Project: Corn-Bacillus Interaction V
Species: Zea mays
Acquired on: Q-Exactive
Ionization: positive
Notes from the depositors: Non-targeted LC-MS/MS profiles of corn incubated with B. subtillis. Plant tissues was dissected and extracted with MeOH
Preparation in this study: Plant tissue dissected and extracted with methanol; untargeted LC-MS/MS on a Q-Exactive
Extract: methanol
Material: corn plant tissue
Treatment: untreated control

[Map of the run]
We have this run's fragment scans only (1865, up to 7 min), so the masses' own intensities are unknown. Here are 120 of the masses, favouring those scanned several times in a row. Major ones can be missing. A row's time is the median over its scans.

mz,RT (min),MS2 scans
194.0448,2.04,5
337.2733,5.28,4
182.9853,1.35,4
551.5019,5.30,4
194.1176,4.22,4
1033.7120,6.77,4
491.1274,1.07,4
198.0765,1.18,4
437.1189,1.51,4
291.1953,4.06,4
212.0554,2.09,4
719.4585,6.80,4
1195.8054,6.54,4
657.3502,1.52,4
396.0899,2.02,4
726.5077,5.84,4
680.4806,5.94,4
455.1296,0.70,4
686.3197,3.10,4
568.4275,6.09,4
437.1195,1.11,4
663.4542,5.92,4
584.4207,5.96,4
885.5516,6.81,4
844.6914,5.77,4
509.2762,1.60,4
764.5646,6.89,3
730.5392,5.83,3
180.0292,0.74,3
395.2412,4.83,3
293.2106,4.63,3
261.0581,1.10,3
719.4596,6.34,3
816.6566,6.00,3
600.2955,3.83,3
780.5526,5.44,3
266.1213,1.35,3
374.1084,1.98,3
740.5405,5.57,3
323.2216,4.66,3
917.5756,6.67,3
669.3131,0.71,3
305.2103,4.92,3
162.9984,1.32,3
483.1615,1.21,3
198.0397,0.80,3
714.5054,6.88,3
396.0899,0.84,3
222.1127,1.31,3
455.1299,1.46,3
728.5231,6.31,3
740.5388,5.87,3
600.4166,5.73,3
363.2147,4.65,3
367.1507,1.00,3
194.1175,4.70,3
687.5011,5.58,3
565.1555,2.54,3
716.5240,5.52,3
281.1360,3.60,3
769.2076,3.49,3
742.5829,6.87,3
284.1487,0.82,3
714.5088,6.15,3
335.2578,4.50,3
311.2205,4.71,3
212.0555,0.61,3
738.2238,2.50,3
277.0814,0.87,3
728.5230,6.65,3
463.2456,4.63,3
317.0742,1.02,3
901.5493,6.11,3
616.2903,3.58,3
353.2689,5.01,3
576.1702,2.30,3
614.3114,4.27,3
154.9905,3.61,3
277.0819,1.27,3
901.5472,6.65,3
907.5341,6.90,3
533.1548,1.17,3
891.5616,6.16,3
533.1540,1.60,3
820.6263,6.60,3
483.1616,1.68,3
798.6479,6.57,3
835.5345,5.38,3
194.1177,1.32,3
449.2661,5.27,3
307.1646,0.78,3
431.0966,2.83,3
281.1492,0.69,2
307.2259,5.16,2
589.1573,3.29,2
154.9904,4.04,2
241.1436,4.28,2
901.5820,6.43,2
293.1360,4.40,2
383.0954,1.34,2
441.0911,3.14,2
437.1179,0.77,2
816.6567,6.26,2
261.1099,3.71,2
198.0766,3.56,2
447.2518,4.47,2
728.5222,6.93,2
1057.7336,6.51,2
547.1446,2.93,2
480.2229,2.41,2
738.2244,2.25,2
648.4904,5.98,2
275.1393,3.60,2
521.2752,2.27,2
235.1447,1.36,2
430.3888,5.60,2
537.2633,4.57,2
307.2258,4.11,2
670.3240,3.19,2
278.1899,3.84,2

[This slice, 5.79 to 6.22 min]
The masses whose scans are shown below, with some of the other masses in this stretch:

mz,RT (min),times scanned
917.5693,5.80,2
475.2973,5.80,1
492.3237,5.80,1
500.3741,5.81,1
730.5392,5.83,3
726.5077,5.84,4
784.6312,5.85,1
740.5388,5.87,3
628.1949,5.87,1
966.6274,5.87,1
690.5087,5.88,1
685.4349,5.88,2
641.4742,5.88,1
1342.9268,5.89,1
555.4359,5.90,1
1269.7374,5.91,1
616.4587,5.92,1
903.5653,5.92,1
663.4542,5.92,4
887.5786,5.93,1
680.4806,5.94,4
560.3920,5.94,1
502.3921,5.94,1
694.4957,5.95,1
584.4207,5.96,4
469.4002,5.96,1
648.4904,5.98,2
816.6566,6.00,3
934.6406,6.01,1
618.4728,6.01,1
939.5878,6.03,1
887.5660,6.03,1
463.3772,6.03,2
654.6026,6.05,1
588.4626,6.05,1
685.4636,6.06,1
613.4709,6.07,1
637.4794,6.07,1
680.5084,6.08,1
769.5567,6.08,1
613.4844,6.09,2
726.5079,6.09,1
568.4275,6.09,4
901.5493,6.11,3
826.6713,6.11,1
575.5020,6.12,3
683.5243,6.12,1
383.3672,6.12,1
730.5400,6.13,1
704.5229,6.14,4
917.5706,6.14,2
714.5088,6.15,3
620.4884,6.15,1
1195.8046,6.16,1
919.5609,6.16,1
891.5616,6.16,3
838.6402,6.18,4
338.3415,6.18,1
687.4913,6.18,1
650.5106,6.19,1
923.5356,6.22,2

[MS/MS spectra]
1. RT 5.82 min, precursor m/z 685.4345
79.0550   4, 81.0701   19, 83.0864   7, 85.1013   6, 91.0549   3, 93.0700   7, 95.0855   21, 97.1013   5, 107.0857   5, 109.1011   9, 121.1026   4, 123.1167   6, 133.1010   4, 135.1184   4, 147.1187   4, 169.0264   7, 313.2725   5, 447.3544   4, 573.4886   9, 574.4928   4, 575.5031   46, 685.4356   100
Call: The ion is C42H63NaO4P+. (p = 0.91). Class: Organic phosphoric acids and derivatives. Another ion of the same compound would help confirm this.
Assigned peaks: 685.4356 C42H63NaO4P+ precursor; 133.1010 C10H13+; 123.1167 C9H15+; 109.1011 C8H13+; 107.0857 C8H11+; 97.1013 C7H13+; 95.0855 C7H11+; 93.0700 C7H9+; 91.0549 C7H7+; 85.1013 C6H13+; 83.0864 C6H11+; 81.0701 C6H9+; 79.0550 C6H7+

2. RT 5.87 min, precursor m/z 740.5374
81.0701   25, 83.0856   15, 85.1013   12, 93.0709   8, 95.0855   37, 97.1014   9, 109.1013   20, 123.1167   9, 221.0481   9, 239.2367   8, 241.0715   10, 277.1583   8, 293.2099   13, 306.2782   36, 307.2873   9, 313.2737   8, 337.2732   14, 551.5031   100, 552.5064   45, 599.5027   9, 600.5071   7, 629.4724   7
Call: Fragments with one fitting formula: 123.1167 C9H15+, 109.1013 C8H13+, 97.1014 C7H13+, 95.0855 C7H11+, 93.0709 C7H9+, 85.1013 C6H13+, 83.0856 C6H11+, 81.0701 C6H9+.

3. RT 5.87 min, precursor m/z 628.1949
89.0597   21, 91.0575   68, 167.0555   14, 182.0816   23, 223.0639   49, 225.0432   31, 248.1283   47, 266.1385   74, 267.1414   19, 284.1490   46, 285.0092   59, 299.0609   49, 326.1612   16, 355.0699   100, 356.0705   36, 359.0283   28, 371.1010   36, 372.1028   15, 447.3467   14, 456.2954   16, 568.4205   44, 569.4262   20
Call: Likely siloxane background ion. A better scan would help confirm this. (p = 0.93)

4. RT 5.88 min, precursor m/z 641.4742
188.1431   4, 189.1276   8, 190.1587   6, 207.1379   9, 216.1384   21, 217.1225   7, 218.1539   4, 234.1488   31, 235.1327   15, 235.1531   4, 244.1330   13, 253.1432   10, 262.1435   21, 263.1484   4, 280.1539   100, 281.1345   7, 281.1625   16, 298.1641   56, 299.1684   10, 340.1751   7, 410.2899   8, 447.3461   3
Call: Best ion formula, uncertain: C35H65N2O8+. (p = 0.67).
Assigned peaks: 410.2899 C23H40NO5+; 340.1751 C17H26NO6+; 298.1641 C15H24NO5+; 281.1625 C15H23NO4+•; 281.1345 C10H21N2O7+; 280.1539 C15H22NO4+; 262.1435 C15H20NO3+; 253.1432 C14H21O4+; 244.1330 C15H18NO2+; 235.1327 C14H19O3+; 234.1488 C14H20NO2+; 218.1539 C14H20NO+; 217.1225 C14H17O2+; 216.1384 C14H18NO+; 207.1379 C13H19O2+; 190.1587 C13H20N+; 189.1276 C13H17O+; 188.1431 C13H18N+

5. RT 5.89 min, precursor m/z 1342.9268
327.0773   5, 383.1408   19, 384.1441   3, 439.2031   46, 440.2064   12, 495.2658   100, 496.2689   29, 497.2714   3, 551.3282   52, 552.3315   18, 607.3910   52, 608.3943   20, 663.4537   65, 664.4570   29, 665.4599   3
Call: Best ion formula, uncertain: C84H130NO8P2+. Another ion of the same compound would help confirm this. Much of the strong signal is not assigned to this ion.

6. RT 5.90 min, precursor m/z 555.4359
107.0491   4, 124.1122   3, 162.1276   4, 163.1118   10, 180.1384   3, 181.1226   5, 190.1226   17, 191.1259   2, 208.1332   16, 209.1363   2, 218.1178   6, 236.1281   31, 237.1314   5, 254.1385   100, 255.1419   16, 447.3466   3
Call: Best ion formula, uncertain: C31H59N2O6+. (p = 0.57).
Assigned peaks: 254.1385 C13H20NO4+; 236.1281 C13H18NO3+; 218.1178 C13H16NO2+; 208.1332 C12H18NO2+; 190.1226 C12H16NO+; 181.1226 C11H17O2+; 163.1118 C11H15O+

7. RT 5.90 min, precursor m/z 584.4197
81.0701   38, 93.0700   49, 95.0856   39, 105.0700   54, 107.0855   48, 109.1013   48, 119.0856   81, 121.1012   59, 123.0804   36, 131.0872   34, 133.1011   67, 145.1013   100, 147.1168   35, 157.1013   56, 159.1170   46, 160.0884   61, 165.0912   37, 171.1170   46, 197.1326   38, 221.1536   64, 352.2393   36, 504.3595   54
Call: Fragments with one fitting formula: 171.1170 C13H15+, 159.1170 C12H15+, 157.1013 C12H13+, 147.1168 C11H15+, 145.1013 C11H13+, 133.1011 C10H13+, 121.1012 C9H13+, 119.0856 C9H11+, 109.1013 C8H13+, 107.0855 C8H11+, 105.0700 C8H9+, 95.0856 C7H11+, 93.0700 C7H9+, 81.0701 C6H9+.

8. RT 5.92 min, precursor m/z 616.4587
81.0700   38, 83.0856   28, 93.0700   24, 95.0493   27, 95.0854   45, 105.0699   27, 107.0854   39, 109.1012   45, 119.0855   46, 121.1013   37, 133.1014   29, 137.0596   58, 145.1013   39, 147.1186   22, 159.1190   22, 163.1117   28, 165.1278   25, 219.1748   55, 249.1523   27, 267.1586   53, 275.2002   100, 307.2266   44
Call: Fragments with one fitting formula: 165.1278 C11H17O+, 145.1013 C11H13+, 133.1014 C10H13+, 121.1013 C9H13+, 119.0855 C9H11+, 109.1012 C8H13+, 107.0854 C8H11+, 105.0699 C8H9+, 95.0854 C7H11+, 93.0700 C7H9+, 83.0856 C6H11+, 81.0700 C6H9+. Ranked ion formulas (unconfirmed): C37H62NO6+ 0.33.

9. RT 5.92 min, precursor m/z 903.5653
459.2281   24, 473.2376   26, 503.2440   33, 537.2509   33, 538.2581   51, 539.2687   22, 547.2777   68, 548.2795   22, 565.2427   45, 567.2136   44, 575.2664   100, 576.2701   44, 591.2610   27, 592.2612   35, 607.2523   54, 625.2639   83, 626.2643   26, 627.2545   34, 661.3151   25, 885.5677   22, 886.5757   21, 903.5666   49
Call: Tentatively C=Cc1c(C)c2cc3nc(c4c5nc(cc6[nH]c(cc1[nH]2)c(C)c6CC)C(C)=C5C(=O)OC4(O)C(=O)OC)C(CCC(=O)OCC=C(C)CCCC(C)CCCC(C)CCCC(C)C)C3C or a related isomer (C55H74N4O7, [M+H]+). (p = 0.55). Class: Tetrapyrroles and derivatives. A better scan would help confirm this.
Assigned peaks: 903.5666 C55H75N4O7+ precursor; 661.3151 C42H45O7+; 625.2639 C35H37N4O7+; 607.2523 C35H35N4O6+; 591.2610 C35H35N4O5+; 575.2664 C35H35N4O4+; 567.2136 C33H31N2O7+; 565.2427 C33H33N4O5+; 547.2777 C32H39N2O6+; 537.2509 C32H33N4O4+; 473.2376 C24H33N4O6+; 459.2281 C28H31N2O4+

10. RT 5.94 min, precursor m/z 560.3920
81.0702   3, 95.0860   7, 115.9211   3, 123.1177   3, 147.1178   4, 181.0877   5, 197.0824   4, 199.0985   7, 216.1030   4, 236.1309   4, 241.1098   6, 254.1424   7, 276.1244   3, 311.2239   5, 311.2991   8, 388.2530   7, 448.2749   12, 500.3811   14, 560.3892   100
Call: Ion C31H55NNaO6+, likely [M+Na]+ of C31H55NO6; structure open. A better scan would help confirm this. (p = 0.79).
Assigned peaks: 560.3892 C31H55NNaO6+ precursor; 500.3811 C30H53NaO4+•; 311.2239 C19H30NNaO+•; 276.1244 C15H18NO4+; 241.1098 C15H15NO2+•; 216.1030 C13H14NO2+; 199.0985 C13H13NO+•; 181.0877 C13H11N+•; 147.1178 C11H15+; 123.1177 C9H15+; 95.0860 C7H11+; 81.0702 C6H9+

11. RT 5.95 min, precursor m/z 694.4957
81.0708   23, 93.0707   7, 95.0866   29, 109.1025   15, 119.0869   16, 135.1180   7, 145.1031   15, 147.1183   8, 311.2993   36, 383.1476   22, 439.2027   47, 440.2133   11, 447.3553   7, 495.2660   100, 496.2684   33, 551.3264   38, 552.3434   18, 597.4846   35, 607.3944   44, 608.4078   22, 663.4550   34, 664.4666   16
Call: Precursor loses CH5N to 663.4550. Fragments with one fitting formula: 93.0707 C7H9+, 81.0708 C6H9+.

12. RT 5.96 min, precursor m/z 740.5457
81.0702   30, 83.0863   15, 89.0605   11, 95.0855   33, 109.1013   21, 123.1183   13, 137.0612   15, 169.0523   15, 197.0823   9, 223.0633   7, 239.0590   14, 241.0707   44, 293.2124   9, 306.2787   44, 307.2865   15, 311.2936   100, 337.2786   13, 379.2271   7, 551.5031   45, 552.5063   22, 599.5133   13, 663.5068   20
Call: Best ion formula, uncertain: C38H79NO10P+. A better scan would help confirm this. (p = 0.74).
Assigned peaks: 599.5133 C36H72O4P+ loss of C2H7NO6; 551.5031 C35H67O4+; 379.2271 C25H31O3+; 337.2786 C24H35N+•; 311.2936 C20H39O2+; 306.2787 C20H36NO+; 293.2124 C18H29O3+; 241.0707 C11H13O6+; 169.0523 C11H7NO+•; 109.1013 C8H13+; 95.0855 C7H11+; 83.0863 C6H11+; 81.0702 C6H9+

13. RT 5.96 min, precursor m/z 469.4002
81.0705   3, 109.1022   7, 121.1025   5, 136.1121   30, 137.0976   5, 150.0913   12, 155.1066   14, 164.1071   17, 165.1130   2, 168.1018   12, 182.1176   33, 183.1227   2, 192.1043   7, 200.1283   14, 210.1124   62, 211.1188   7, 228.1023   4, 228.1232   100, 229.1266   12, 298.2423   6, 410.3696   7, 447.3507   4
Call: Fragments with one fitting formula: 136.1121 C9H14N+. Ranked ion formulas (unconfirmed): C27H53N2O4+ 0.37.

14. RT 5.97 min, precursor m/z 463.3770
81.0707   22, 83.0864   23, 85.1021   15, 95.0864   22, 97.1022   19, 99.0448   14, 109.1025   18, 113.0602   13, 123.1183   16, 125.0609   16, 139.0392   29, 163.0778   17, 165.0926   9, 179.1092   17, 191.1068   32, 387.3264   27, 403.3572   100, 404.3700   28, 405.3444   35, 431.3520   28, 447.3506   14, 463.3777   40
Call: Ion C29H51O4+, likely [M+H]+ of C29H50O4; structure open. (p = 0.76).
Assigned peaks: 463.3777 C29H51O4+ precursor; 431.3520 C28H47O3+ loss of CH4O; 403.3572 C27H47O2+ loss of C2H4O2; 387.3264 C26H43O2+ loss of C3H8O2; 191.1068 C12H15O2+; 139.0392 C7H7O3+; 113.0602 C6H9O2+; 99.0448 C5H7O2+; 97.1022 C7H13+; 95.0864 C7H11+; 85.1021 C6H13+; 83.0864 C6H11+; 81.0707 C6H9+
Chance of each structure for C29H50O4 [M+H]+: CC(=O)C12OC(C)(CCCC(C)CCCC(C)CCCC(C)C)CCC1(O)C(=O)C(C)=C2C 7%; Alpha-Tocospiro A, CC(=O)C1(O)C(C)=C(C)C(=O)C12CCC(C)(CCCC(C)CCCC(C)CCCC(C)C)O2 4%; other 89%

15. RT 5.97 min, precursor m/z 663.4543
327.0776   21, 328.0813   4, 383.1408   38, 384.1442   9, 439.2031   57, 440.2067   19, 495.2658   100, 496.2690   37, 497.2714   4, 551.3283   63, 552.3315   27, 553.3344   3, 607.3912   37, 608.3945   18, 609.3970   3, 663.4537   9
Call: [M+H]+ of Tris(2,4-di-tert-butylphenyl)phosphate (C42H63O4P); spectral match. c1(OP(=O)(Oc2ccc(C(C)(C)C)cc2C(C)(C)C)Oc2ccc(C(C)(C)C)cc2C(C)(C)C)ccc(C(C)(C)C)cc1C(C)(C)C A positional isomer or stereoisomer could give the same spectrum. Belongs to Organic acids and derivatives > Organic phosphoric acids and derivatives.
Assigned peaks: 663.4537 C42H64O4P+ precursor; 607.3912 C38H56O4P+ loss of C4H8; 551.3283 C34H48O4P+ loss of C8H16; 495.2658 C30H40O4P+ loss of C12H24; 439.2031 C26H32O4P+; 383.1408 C22H24O4P+; 327.0776 C18H16O4P+

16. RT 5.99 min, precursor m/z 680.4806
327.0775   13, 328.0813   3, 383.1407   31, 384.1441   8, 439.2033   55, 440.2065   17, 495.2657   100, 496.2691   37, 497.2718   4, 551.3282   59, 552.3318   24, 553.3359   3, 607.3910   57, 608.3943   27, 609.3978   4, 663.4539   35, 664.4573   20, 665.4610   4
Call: Elutes with scan 15, and the two masses fit one molecule, C42H63O4P, as [M+H]+ there and [M+NH4]+ here. Likely Tris(2,4-di-tert-butylphenyl)phosphate, CC(C)(C)c1ccc(OP(=O)(Oc2ccc(C(C)(C)C)cc2C(C)(C)C)Oc2ccc(C(C)(C)C)cc2C(C)(C)C)c(C(C)(C)C)c1 (C42H63O4P, [M+NH4]+). (p = 0.86). Class: Organic phosphoric acids and derivatives.
Assigned peaks: 664.4573 C42H65O4P+•; 663.4539 C42H64O4P+ loss of NH3; 607.3910 C38H56O4P+ loss of C4H11N; 551.3282 C34H48O4P+ loss of C8H19N; 495.2657 C30H40O4P+ loss of C12H27N; 439.2033 C26H32O4P+; 383.1407 C22H24O4P+; 327.0775 C18H16O4P+
Chance of each structure for C42H63O4P [M+NH4]+: Tris(2,4-di-tert-butylphenyl)phosphate, CC(C)(C)c1ccc(OP(=O)(Oc2ccc(C(C)(C)C)cc2C(C)(C)C)Oc2ccc(C(C)(C)C)cc2C(C)(C)C)c(C(C)(C)C)c1 86%; other 14%

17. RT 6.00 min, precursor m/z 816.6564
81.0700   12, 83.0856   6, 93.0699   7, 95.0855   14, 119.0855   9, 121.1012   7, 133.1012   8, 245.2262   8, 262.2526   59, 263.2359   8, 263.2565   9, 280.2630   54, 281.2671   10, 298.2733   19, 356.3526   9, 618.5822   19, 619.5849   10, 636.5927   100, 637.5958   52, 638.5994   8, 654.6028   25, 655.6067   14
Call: Ion C46H90NO10+, likely [M+H]+ of C46H89NO10; structure open. (p = 0.85).
Assigned peaks: 655.6067 C44H79O3+; 654.6028 C40H80NO5+ loss of C6H10O5; 637.5958 C44H77O2+; 636.5927 C40H78NO4+ loss of C6H12O6; 619.5849 C44H75O+; 618.5822 C40H76NO3+ loss of C6H14O7; 356.3526 C22H46NO2+; 298.2733 C18H36NO2+; 280.2630 C18H34NO+; 263.2359 C18H31O+; 262.2526 C18H32N+; 245.2262 C18H29+; 133.1012 C10H13+; 121.1012 C9H13+; 119.0855 C9H11+; 95.0855 C7H11+; 93.0699 C7H9+; 83.0856 C6H11+; 81.0700 C6H9+

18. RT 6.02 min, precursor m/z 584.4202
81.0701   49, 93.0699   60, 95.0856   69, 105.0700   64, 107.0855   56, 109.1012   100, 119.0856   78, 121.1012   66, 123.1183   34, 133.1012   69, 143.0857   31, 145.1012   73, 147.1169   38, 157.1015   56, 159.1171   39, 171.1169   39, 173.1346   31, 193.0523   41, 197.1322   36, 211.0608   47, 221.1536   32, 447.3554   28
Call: Fragments with one fitting formula: 171.1169 C13H15+, 159.1171 C12H15+, 157.1015 C12H13+, 147.1169 C11H15+, 145.1012 C11H13+, 143.0857 C11H11+, 133.1012 C10H13+, 121.1012 C9H13+, 119.0856 C9H11+, 109.1012 C8H13+, 107.0855 C8H11+, 105.0700 C8H9+, 95.0856 C7H11+, 93.0699 C7H9+, 81.0701 C6H9+.

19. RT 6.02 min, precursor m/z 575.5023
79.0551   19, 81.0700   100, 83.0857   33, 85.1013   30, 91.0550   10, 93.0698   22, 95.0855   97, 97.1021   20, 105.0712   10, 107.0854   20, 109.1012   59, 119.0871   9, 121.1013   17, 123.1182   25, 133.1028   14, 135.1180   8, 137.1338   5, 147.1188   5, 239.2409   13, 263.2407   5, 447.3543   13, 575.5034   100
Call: Best ion formula, uncertain: C37H67O4+.
Assigned peaks: 575.5034 C37H67O4+ precursor; 121.1013 C9H13+; 109.1012 C8H13+; 107.0854 C8H11+; 97.1021 C7H13+; 95.0855 C7H11+; 93.0698 C7H9+; 91.0550 C7H7+; 85.1013 C6H13+; 83.0857 C6H11+; 81.0700 C6H9+; 79.0551 C6H7+

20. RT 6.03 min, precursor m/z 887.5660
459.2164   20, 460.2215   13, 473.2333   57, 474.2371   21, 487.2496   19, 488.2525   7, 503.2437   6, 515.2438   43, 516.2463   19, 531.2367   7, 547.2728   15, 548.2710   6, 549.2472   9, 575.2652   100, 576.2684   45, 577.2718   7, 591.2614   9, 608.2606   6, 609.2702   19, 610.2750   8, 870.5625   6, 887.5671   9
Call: Best ion formula, uncertain: C55H75N4O6+. (p = 0.68).
Assigned peaks: 887.5671 C55H75N4O6+ precursor; 609.2702 C35H37N4O6+; 591.2614 C35H35N4O5+; 575.2652 C35H35N4O4+; 549.2472 C33H33N4O4+; 547.2728 C34H35N4O3+; 460.2215 C27H30N3O4+

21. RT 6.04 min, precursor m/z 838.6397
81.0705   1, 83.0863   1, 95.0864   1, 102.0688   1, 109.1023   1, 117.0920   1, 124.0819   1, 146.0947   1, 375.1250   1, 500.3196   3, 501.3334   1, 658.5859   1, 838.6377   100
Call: Fragments with one fitting formula: 117.0920 C6H13O2+, 95.0864 C7H11+, 83.0863 C6H11+, 81.0705 C6H9+.

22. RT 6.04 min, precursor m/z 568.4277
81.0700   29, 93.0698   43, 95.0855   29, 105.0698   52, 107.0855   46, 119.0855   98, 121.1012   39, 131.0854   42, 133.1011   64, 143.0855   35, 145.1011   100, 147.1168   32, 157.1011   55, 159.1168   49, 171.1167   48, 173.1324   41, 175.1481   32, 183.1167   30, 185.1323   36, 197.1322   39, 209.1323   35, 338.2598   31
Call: Fragments with one fitting formula: 173.1324 C13H17+, 171.1167 C13H15+, 159.1168 C12H15+, 157.1011 C12H13+, 147.1168 C11H15+, 145.1011 C11H13+, 143.0855 C11H11+, 133.1011 C10H13+, 131.0854 C10H11+, 121.1012 C9H13+, 119.0855 C9H11+, 107.0855 C8H11+, 105.0698 C8H9+, 95.0855 C7H11+, 93.0698 C7H9+, 81.0700 C6H9+. Ranked ion formulas (unconfirmed): C36H59NO2P+ 0.08.

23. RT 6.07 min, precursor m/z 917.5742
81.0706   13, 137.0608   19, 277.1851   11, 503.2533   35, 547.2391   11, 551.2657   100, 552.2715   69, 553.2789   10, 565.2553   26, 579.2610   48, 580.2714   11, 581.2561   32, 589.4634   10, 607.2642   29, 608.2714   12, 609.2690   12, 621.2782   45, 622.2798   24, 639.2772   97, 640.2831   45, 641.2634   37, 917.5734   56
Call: Fragments with one fitting formula: 137.0608 C8H9O2+, 81.0706 C6H9+.

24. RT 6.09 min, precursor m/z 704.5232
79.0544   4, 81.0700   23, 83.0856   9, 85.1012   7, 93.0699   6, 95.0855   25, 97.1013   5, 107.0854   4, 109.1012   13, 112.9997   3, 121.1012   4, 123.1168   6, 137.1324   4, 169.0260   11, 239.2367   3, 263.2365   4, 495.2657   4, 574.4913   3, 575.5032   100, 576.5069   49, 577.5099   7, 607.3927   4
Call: Tentatively CCCCCC=CCC=CCCCCCCCC(=O)OC(COC(=O)CCCCCCCCCCCCCCC)COP(=O)(O)OC or a related isomer (C38H71O8P, [M+NH4]+). (p = 0.53). Class: Glycerophospholipids.
Assigned peaks: 575.5032 C37H67O4+; 263.2365 C18H31O+; 169.0260 C4H10O5P+; 123.1168 C9H15+; 121.1012 C9H13+; 109.1012 C8H13+; 97.1013 C7H13+; 95.0855 C7H11+; 93.0699 C7H9+; 85.1012 C6H13+; 83.0856 C6H11+; 81.0700 C6H9+

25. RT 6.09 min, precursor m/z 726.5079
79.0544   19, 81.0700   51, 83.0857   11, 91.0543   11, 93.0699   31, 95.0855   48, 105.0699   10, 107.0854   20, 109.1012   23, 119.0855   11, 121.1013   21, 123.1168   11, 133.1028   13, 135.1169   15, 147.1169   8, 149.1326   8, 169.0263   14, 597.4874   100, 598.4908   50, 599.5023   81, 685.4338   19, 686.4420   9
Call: Tentatively CCC=CCC=CCC=CCCCCCCCC(=O)OC(COC(=O)CCCCCCCC=CCC=CCCCCC)COP(=O)(O)OC or a related isomer (C40H69O8P, [M+NH4]+). (p = 0.64). Class: Glycerophospholipids.
Assigned peaks: 599.5023 C39H67O4+ loss of CH6NO4P; 169.0263 C4H10O5P+; 149.1326 C11H17+; 147.1169 C11H15+; 135.1169 C10H15+; 123.1168 C9H15+; 121.1013 C9H13+; 119.0855 C9H11+; 109.1012 C8H13+; 107.0854 C8H11+; 105.0699 C8H9+; 95.0855 C7H11+; 93.0699 C7H9+; 91.0543 C7H7+; 83.0857 C6H11+; 81.0700 C6H9+; 79.0544 C6H7+

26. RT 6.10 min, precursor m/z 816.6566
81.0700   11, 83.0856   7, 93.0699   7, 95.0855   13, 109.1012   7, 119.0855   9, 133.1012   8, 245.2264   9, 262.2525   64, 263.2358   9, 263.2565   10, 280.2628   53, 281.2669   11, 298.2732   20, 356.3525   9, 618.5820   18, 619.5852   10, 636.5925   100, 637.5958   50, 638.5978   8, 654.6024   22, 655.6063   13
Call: Ion C46H90NO10+, likely [M+H]+ of C46H89NO10; structure open. (p = 0.85).
Assigned peaks: 655.6063 C44H79O3+; 654.6024 C40H80NO5+ loss of C6H10O5; 636.5925 C40H78NO4+ loss of C6H12O6; 619.5852 C44H75O+; 618.5820 C40H76NO3+ loss of C6H14O7; 356.3525 C22H46NO2+; 298.2732 C18H36NO2+; 280.2628 C18H34NO+; 263.2358 C18H31O+; 262.2525 C18H32N+; 245.2264 C18H29+; 133.1012 C10H13+; 119.0855 C9H11+; 109.1012 C8H13+; 95.0855 C7H11+; 93.0699 C7H9+; 83.0856 C6H11+; 81.0700 C6H9+

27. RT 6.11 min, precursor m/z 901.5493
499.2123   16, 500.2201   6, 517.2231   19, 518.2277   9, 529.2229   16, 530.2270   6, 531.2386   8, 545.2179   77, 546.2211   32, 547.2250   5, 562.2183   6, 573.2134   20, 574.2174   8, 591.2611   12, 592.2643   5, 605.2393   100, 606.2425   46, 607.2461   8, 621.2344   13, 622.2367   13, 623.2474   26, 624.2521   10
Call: Ion C55H73N4O7+, likely [M+H]+ of C55H72N4O7; structure open. A better scan would help confirm this. (p = 0.75).
Assigned peaks: 623.2474 C35H35N4O7+; 621.2344 C35H33N4O7+; 605.2393 C35H33N4O6+; 591.2611 C35H35N4O5+; 573.2134 C34H29N4O5+; 545.2179 C33H29N4O4+
Chance of each structure for C55H72N4O7 [M+H]+: C=Cc1c(C)c2cc3nc(c4c5[nH]c(cc6nc(cc1[nH]2)C(C=O)=C6CC)c(C)c5C(=O)C4(O)C(=O)OC)C(CCC(=O)OCC=C(C)CCCC(C)CCCC(C)CCCC(C)C)C3C 18%; other 82%

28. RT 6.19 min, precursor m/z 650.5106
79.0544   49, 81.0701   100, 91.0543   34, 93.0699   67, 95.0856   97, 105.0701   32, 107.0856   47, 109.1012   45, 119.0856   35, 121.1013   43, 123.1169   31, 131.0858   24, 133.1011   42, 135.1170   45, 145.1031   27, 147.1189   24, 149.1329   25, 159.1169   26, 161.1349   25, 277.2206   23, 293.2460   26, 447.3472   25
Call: Fragments with one fitting formula: 159.1169 C12H15+, 149.1329 C11H17+, 135.1170 C10H15+, 133.1011 C10H13+, 131.0858 C10H11+, 123.1169 C9H15+, 121.1013 C9H13+, 119.0856 C9H11+, 109.1012 C8H13+, 107.0856 C8H11+, 105.0701 C8H9+, 95.0856 C7H11+, 93.0699 C7H9+, 91.0543 C7H7+, 81.0701 C6H9+, 79.0544 C6H7+. Commonly read as 91.0543 (benzyl or tropylium), though other structures fit. Ranked ion formulas (unconfirmed): C37H68N3O6+ 0.16.

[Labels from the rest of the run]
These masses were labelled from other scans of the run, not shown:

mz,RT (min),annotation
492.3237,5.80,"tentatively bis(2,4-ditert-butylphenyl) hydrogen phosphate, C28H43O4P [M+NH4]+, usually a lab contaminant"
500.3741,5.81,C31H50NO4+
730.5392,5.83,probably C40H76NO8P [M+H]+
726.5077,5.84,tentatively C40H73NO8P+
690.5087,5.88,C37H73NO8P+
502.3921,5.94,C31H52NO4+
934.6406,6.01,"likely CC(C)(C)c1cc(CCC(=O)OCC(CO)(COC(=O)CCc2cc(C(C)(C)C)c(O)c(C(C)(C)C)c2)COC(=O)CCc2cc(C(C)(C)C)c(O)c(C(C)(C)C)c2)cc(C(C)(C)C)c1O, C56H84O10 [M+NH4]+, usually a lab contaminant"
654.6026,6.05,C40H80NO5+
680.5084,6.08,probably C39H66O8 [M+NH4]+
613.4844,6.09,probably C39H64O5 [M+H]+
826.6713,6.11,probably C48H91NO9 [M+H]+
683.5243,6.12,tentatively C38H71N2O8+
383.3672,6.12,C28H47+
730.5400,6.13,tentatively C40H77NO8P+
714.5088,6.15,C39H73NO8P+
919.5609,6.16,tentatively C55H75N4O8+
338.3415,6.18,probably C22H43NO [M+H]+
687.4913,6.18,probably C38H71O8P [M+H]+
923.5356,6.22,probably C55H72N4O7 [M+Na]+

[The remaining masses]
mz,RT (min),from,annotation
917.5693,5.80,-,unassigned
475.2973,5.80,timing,"probably [M+H]+ of the molecule that gives 492.3237 (C28H43O4P), usually a lab contaminant"
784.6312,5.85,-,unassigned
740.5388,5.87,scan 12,tentatively C38H79NO10P+
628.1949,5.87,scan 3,probably a siloxane background ion
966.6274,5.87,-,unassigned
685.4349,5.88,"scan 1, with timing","probably [M+Na]+ of the molecule that gives 663.4542 (putatively Tris(2,4-di-tert-butylphenyl)phosphate), usually a lab contaminant"
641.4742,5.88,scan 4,tentatively C35H65N2O8+
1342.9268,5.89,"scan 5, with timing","probably [2M+NH4]+ of the molecule that gives 663.4542 (putatively Tris(2,4-di-tert-butylphenyl)phosphate), usually a lab contaminant"
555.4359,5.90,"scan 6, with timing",probably [M+NH4]+ of the molecule that gives 560.3920 (C31H55NO6)
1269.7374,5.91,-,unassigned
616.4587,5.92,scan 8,unassigned
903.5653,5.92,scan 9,"tentatively C=Cc1c(C)c2cc3nc(c4c5nc(cc6[nH]c(cc1[nH]2)c(C)c6CC)C(C)=C5C(=O)OC4(O)C(=O)OC)C(CCC(=O)OCC=C(C)CCCC(C)CCCC(C)CCCC(C)C)C3C or an isomer, C55H74N4O7 [M+H]+"
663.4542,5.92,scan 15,"putatively Tris(2,4-di-tert-butylphenyl)phosphate, C42H63O4P [M+H]+, usually a lab contaminant"
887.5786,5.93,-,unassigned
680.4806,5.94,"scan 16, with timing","probably [M+NH4]+ of the molecule that gives 663.4542 (putatively Tris(2,4-di-tert-butylphenyl)phosphate), usually a lab contaminant"
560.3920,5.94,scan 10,probably C31H55NO6 [M+Na]+
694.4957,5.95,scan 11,unassigned
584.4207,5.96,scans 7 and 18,unassigned
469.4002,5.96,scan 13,unassigned
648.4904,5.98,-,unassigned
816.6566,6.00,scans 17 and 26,probably C46H89NO10 [M+H]+
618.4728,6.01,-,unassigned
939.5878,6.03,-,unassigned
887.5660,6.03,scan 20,tentatively C55H75N4O6+
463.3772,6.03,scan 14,probably C29H50O4 [M+H]+
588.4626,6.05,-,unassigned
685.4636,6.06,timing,probably [M+Na]+ of the molecule that gives 680.5084 (C39H66O8)
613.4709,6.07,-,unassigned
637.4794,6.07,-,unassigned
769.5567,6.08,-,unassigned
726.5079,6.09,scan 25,"tentatively CCC=CCC=CCC=CCCCCCCCC(=O)OC(COC(=O)CCCCCCCC=CCC=CCCCCC)COP(=O)(O)OC or an isomer, C40H69O8P [M+NH4]+"
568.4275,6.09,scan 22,unassigned
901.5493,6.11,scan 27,probably C55H72N4O7 [M+H]+
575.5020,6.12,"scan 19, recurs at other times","tentatively C37H67O4+ (perhaps background, or a peak's tail)"
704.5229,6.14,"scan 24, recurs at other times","tentatively CCCCCC=CCC=CCCCCCCCC(=O)OC(COC(=O)CCCCCCCCCCCCCCC)COP(=O)(O)OC or an isomer, C38H71O8P [M+NH4]+ (perhaps background, or a peak's tail)"
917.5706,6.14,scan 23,unassigned
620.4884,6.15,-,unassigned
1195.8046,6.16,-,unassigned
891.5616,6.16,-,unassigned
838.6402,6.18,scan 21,unassigned
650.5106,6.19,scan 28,unassigned

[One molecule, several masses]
- At 5.80 min, 2 masses probably come from one molecule, tentatively bis(2,4-ditert-butylphenyl) hydrogen phosphate (C28H43O4P), usually a lab contaminant: 492.3237 [M+NH4]+ and 475.2973 [M+H]+.
- At 5.92 min, 4 masses probably come from one molecule, putatively Tris(2,4-di-tert-butylphenyl)phosphate (C42H63O4P), usually a lab contaminant: 663.4542 [M+H]+, 685.4349 [M+Na]+, 680.4806 [M+NH4]+ and 1342.9268 [2M+NH4]+.
- At 5.94 min, 2 masses probably come from one molecule, C31H55NO6: 560.3920 [M+Na]+ and 555.4359 [M+NH4]+.
- At 6.08 min, 2 masses probably come from one molecule, C39H66O8: 680.5084 [M+NH4]+ and 685.4636 [M+Na]+.